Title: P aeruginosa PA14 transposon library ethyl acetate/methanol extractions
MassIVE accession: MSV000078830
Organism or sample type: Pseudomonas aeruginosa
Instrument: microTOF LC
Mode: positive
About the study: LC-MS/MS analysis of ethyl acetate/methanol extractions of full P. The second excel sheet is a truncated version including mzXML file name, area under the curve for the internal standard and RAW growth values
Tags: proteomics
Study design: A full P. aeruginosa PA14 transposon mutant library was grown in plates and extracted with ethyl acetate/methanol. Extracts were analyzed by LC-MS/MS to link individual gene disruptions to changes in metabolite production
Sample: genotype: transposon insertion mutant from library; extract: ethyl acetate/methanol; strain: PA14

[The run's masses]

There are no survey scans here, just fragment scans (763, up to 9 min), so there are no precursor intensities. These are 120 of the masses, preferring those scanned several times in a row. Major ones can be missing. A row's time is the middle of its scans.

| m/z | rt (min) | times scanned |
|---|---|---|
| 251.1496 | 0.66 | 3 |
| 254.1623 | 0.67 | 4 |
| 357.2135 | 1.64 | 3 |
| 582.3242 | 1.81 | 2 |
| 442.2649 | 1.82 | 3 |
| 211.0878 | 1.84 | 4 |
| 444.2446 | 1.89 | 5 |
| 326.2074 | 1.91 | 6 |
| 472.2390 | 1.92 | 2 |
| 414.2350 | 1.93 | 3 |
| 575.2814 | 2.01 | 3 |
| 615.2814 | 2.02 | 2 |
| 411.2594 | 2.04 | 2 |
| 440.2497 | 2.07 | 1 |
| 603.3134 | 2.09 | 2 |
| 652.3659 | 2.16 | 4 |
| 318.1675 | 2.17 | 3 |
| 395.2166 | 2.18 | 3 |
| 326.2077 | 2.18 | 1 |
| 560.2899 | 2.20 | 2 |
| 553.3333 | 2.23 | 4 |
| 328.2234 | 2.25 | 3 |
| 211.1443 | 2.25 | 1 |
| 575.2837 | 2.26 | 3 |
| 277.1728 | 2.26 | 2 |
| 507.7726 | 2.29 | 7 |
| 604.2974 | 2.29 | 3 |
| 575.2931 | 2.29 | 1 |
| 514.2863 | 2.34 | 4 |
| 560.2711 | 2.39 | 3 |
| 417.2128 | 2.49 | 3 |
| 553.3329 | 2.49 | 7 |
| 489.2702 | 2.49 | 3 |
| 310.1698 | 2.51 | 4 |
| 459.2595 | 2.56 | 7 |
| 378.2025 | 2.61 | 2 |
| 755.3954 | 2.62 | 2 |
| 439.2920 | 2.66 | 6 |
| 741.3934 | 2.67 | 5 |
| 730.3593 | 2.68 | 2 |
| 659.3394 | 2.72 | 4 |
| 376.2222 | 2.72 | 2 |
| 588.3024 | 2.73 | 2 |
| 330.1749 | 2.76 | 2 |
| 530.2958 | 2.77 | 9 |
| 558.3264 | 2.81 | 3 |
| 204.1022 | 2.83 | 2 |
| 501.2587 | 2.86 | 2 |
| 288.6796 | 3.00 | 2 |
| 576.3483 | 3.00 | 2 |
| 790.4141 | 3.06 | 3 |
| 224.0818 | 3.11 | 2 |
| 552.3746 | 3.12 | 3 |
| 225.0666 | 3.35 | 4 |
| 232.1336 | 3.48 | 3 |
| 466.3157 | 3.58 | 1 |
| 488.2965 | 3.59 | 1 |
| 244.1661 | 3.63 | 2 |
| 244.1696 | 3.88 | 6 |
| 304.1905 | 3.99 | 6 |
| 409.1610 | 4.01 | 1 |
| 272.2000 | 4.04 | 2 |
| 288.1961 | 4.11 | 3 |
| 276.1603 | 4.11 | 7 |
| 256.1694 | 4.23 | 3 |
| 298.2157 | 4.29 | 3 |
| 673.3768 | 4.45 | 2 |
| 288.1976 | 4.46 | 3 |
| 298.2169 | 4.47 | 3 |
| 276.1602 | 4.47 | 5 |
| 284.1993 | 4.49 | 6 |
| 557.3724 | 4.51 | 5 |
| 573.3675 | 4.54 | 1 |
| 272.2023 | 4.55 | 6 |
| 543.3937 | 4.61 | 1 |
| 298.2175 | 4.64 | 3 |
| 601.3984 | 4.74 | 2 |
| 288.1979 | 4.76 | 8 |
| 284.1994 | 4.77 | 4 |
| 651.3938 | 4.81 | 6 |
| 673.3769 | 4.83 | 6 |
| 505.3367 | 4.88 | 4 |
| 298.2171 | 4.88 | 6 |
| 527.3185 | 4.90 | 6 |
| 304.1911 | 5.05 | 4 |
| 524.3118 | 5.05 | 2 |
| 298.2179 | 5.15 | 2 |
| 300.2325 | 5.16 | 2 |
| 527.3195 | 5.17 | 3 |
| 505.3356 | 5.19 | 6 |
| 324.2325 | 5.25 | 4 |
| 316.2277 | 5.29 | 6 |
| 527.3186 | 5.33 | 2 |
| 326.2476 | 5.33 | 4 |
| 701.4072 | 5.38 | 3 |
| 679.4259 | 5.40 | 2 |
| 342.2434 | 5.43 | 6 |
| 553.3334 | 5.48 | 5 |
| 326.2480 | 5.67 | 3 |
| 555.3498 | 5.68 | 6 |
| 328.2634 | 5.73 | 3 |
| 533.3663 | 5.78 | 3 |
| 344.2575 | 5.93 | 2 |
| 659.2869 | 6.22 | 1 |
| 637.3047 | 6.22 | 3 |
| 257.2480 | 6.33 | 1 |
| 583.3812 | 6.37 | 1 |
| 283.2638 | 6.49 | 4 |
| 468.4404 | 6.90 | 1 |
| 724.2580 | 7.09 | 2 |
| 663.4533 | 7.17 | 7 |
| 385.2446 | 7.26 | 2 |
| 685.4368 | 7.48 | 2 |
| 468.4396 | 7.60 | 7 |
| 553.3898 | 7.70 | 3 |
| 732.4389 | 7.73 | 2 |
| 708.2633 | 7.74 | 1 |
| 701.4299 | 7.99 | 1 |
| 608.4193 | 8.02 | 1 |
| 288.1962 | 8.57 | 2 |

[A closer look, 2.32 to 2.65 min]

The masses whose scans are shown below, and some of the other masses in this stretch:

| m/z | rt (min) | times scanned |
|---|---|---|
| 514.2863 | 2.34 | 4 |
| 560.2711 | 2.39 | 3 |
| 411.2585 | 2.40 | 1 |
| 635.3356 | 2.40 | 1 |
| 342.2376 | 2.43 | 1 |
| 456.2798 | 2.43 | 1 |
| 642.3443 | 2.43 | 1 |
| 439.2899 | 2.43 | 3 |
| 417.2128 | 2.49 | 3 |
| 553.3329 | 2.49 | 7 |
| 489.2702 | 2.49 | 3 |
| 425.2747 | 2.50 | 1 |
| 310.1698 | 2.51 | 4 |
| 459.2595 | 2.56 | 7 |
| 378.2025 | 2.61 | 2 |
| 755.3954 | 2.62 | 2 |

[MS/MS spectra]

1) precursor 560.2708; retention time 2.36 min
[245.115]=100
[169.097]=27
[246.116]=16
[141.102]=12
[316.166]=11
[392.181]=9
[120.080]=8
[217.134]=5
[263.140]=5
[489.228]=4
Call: [M+H]+ of C27H37N5O8; probably CC(N)C(=O)N1CCCC1C(=O)NC(Cc1ccccc1)C(=O)N1CCCC1C(=O)NC(CCC(=O)O)C(=O)O or a near isomer. (p = 0.76). Class: Polypeptides.
Peak assignments:
- 489.228 C25H33N2O8+
- 316.166 C17H22N3O3+
- 217.134 C13H17N2O+
- 169.097 C8H13N2O2+
- 141.102 C7H13N2O+
- 120.080 C8H10N+

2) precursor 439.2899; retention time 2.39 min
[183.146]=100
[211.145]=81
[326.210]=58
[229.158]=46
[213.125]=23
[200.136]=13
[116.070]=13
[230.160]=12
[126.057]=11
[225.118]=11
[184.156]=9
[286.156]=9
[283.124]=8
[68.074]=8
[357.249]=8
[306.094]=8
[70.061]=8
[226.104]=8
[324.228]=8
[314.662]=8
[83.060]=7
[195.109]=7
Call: Likely formula C22H38N4O5 ([M+H]+, ion C22H39N4O5+). This scan alone may not settle the call. (p = 0.74).
Peak assignments:
- 357.249 C17H33N4O4+
- 324.228 C17H30N3O3+
- 229.158 C16H21O+
- 225.118 C6H17N4O5+
- 211.145 C11H19N2O2+
- 195.109 C5H15N4O4+
- 116.070 C5H10NO2+
- 83.060 C4H7N2+

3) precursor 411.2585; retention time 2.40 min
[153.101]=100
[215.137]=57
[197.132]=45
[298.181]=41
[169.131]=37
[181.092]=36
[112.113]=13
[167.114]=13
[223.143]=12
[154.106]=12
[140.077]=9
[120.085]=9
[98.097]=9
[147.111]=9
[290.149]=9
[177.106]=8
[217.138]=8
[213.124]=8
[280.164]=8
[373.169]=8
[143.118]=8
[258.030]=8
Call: Likely formula C20H34N4O5 ([M+H]+, ion C20H35N4O5+). (p = 0.80).
Peak assignments:
- 298.181 C19H24NO2+
- 280.164 C14H22N3O3+
- 223.143 C12H19N2O2+
- 215.137 C10H19N2O3+
- 213.124 C10H17N2O3+
- 197.132 C15H17+
- 181.092 C4H13N4O4+
- 167.114 C4H15N4O3+
- 153.101 C8H13N2O+
- 147.111 C6H15N2O2+
- 143.118 C7H15N2O+
- 112.113 C7H14N+
- 98.097 C6H12N+

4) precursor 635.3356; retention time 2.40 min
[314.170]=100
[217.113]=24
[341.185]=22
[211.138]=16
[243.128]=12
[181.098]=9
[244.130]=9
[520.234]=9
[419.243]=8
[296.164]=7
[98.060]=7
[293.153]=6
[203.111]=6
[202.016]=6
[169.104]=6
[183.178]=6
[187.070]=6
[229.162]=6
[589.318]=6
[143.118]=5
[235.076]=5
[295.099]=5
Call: Ion formula probably C30H47N6O9+. This scan alone may not settle the call. (p = 0.69).
Peak assignments:
- 296.164 C19H22NO2+
- 244.130 C10H18N3O4+
- 243.128 C6H19N4O6+
- 211.138 C6H19N4O4+
- 181.098 C9H13N2O2+
- 143.118 C7H15N2O+
- 98.060 C5H8NO+

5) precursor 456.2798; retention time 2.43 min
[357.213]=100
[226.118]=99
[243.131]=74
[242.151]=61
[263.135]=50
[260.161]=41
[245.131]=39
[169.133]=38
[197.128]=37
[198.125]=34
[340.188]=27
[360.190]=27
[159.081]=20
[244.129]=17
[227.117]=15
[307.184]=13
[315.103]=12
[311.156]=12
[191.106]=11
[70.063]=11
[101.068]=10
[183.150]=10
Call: Likely formula C21H37N5O6 ([M+H]+, ion C21H38N5O6+). (p = 0.80).
Peak assignments:
- 357.213 C16H29N4O5+
- 340.188 C16H26N3O5+
- 263.135 C9H19N4O5+
- 260.161 C11H22N3O4+
- 244.129 C10H18N3O4+
- 242.151 C11H20N3O3+
- 227.117 C14H15N2O+
- 226.118 C10H16N3O3+
- 198.125 C9H16N3O2+
- 197.128 C10H17N2O2+
- 191.106 C12H15O2+
- 183.150 C10H19N2O+
- 169.133 C9H17N2O+
- 159.081 C11H11O+
- 70.063 C4H8N+
Chance of each structure for C21H37N5O6 [M+H]+:
- CC(C)CC(NC(=O)C(CCC(N)=O)NC(=O)C1CCCN1C(=O)C(N)C(C)C)C(=O)O (in silico) 0.07
- CCC(C)C(NC(=O)C(CCC(N)=O)NC(=O)C1CCCN1C(=O)C(N)C(C)C)C(=O)O (in silico) 0.04
- none of these 0.89

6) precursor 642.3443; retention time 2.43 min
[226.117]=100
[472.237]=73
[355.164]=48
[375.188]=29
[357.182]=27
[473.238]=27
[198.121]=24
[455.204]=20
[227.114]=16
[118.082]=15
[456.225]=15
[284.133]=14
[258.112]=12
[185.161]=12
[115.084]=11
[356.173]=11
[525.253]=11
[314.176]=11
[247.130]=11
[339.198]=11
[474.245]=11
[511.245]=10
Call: Ion formula probably C28H48N7O10+. This scan alone may not settle the call. (p = 0.74).
Peak assignments:
- 525.253 C24H37N4O9+
- 355.164 C15H23N4O6+
- 226.117 C10H16N3O3+

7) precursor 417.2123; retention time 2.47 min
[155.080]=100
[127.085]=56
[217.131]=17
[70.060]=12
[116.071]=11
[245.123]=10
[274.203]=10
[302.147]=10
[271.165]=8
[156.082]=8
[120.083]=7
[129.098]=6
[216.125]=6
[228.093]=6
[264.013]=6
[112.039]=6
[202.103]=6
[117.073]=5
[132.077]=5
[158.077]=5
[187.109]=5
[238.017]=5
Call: Likely formula C21H28N4O5 ([M+H]+, ion C21H29N4O5+). This scan alone may not settle the call. (p = 0.73).
Peak assignments:
- 302.147 C16H20N3O3+
- 271.165 C13H23N2O4+
- 245.123 C9H17N4O4+
- 217.131 C8H17N4O3+
- 216.125 C10H18NO4+
- 187.109 C8H15N2O3+
- 155.080 C7H11N2O2+
- 132.077 C4H10N3O2+
- 127.085 C6H11N2O+
- 116.071 C5H10NO2+
- 112.039 C5H6NO2+
Chance of each structure for C21H28N4O5 [M+H]+:
- NC(Cc1ccccc1)C(=O)N1CCCC1C(=O)NCC(=O)N1CCCC1C(=O)O 0.08
- O=C(CNC(=O)C1CCCN1)NC(Cc1ccccc1)C(=O)N1CCCC1C(=O)O (in silico) 0.04
- NCC(=O)N1CCCC1C(=O)NC(Cc1ccccc1)C(=O)N1CCCC1C(=O)O (in silico) 0.03
- none of these 0.85

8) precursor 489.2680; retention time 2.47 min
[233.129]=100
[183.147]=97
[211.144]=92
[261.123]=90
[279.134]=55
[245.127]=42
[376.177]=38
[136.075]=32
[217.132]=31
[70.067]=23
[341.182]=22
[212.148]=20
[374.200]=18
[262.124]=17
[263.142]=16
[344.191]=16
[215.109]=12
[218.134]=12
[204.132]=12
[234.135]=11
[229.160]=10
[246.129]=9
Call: Tentatively CC(C)CC(N)C(=O)N1CCCC1C(=O)NC(Cc1ccc(O)cc1)C(=O)N1CCCC1C(=O)O or a related isomer (C25H36N4O6, [M+H]+). (p = 0.52). Class: Polypeptides.
Peak assignments:
- 376.177 C20H26NO6+
- 341.182 C15H25N4O5+
- 279.134 C14H19N2O4+
- 261.123 C14H17N2O3+
- 233.129 C13H17N2O2+
- 229.160 C16H21O+
- 215.109 C14H15O2+
- 211.144 C11H19N2O2+
- 204.132 C8H18N3O3+
- 183.147 C10H19N2O+
- 136.075 C8H10NO+
Chance of each structure for C25H36N4O6 [M+H]+:
- CC(C)CC(N)C(=O)N1CCCC1C(=O)NC(Cc1ccc(O)cc1)C(=O)N1CCCC1C(=O)O 0.38
- CCC(C)C(N)C(=O)N1CCCC1C(=O)NC(Cc1ccc(O)cc1)C(=O)N1CCCC1C(=O)O (in silico) 0.06
- none of these 0.56

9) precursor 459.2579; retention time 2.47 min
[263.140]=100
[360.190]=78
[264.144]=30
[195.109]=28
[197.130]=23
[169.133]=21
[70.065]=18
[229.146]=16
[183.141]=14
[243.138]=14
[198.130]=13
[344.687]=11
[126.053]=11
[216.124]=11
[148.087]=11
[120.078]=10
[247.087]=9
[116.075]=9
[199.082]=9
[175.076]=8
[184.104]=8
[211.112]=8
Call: Ion formula probably C24H35N4O5+. This scan alone may not settle the call. (p = 0.77).
Peak assignments:
- 360.190 C19H26N3O4+
- 247.087 C16H11N2O+
- 243.138 C16H19O2+
- 216.124 C10H18NO4+
- 211.112 C15H15O+
- 199.082 C7H11N4O3+
- 195.109 C5H15N4O4+
- 175.076 C11H11O2+
- 169.133 C9H17N2O+
- 148.087 C8H10N3+
- 70.065 C4H8N+
Chance of each structure for C24H34N4O5 [M+H]+:
- CC(C)C(N)C(=O)N1CCCC1C(=O)N1CCCC1C(=O)NC(Cc1ccccc1)C(=O)O (in silico) 0.08
- CC(C)C(NC(=O)C1CCCN1)C(=O)N1CCCC1C(=O)NC(Cc1ccccc1)C(=O)O (in silico) 0.04
- CC(C)C(N)C(=O)N1CCCC1C(=O)NC(Cc1ccccc1)C(=O)N1CCCC1C(=O)O (in silico) 0.03
- none of these 0.85

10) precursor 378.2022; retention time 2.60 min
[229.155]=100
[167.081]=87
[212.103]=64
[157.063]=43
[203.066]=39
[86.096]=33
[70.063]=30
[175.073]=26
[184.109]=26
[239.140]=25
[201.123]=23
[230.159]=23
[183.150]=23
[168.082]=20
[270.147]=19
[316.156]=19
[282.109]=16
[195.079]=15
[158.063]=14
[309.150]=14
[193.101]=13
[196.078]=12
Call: Probably not a sample metabolite as such: magnesium adduct ion, MgC18H30N2O5+. (p = 0.60)

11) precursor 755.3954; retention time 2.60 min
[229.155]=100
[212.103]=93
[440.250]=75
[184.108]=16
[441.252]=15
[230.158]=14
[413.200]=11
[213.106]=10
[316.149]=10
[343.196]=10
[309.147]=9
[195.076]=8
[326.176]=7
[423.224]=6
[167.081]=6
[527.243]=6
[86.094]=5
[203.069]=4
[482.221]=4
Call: Likely formula C33H54N8O12 ([M+H]+, ion C33H55N8O12+). (p = 0.90).
Peak assignments:
- 229.155 C11H21N2O3+
- 212.103 C9H14N3O3+
- 184.108 C8H14N3O2+
- 167.081 C8H11N2O2+

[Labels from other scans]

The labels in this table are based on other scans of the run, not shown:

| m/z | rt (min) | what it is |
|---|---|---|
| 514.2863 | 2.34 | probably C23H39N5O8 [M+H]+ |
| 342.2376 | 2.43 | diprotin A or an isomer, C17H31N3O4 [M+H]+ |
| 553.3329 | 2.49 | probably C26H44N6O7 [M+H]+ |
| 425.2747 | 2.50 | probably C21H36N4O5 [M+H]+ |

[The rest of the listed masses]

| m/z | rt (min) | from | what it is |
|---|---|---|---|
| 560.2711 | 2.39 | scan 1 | likely CC(N)C(=O)N1CCCC1C(=O)NC(Cc1ccccc1)C(=O)N1CCCC1C(=O)NC(CCC(=O)O)C(=O)O or an isomer, C27H37N5O8 [M+H]+ |
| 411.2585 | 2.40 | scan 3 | probably C20H34N4O5 [M+H]+ |
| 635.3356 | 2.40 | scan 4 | tentatively C30H47N6O9+ |
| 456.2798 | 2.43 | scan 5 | probably C21H37N5O6 [M+H]+ |
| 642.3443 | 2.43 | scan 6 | tentatively C28H48N7O10+ |
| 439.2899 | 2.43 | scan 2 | probably C22H38N4O5 [M+H]+ |
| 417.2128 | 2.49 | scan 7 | probably C21H28N4O5 [M+H]+ |
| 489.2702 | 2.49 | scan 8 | tentatively CC(C)CC(N)C(=O)N1CCCC1C(=O)NC(Cc1ccc(O)cc1)C(=O)N1CCCC1C(=O)O or an isomer, C25H36N4O6 [M+H]+ |
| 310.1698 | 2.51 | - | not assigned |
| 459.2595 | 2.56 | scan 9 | tentatively C24H35N4O5+ |
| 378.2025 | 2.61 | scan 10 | probably a magnesium adduct ion |
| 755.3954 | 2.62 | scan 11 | probably C33H54N8O12 [M+H]+ |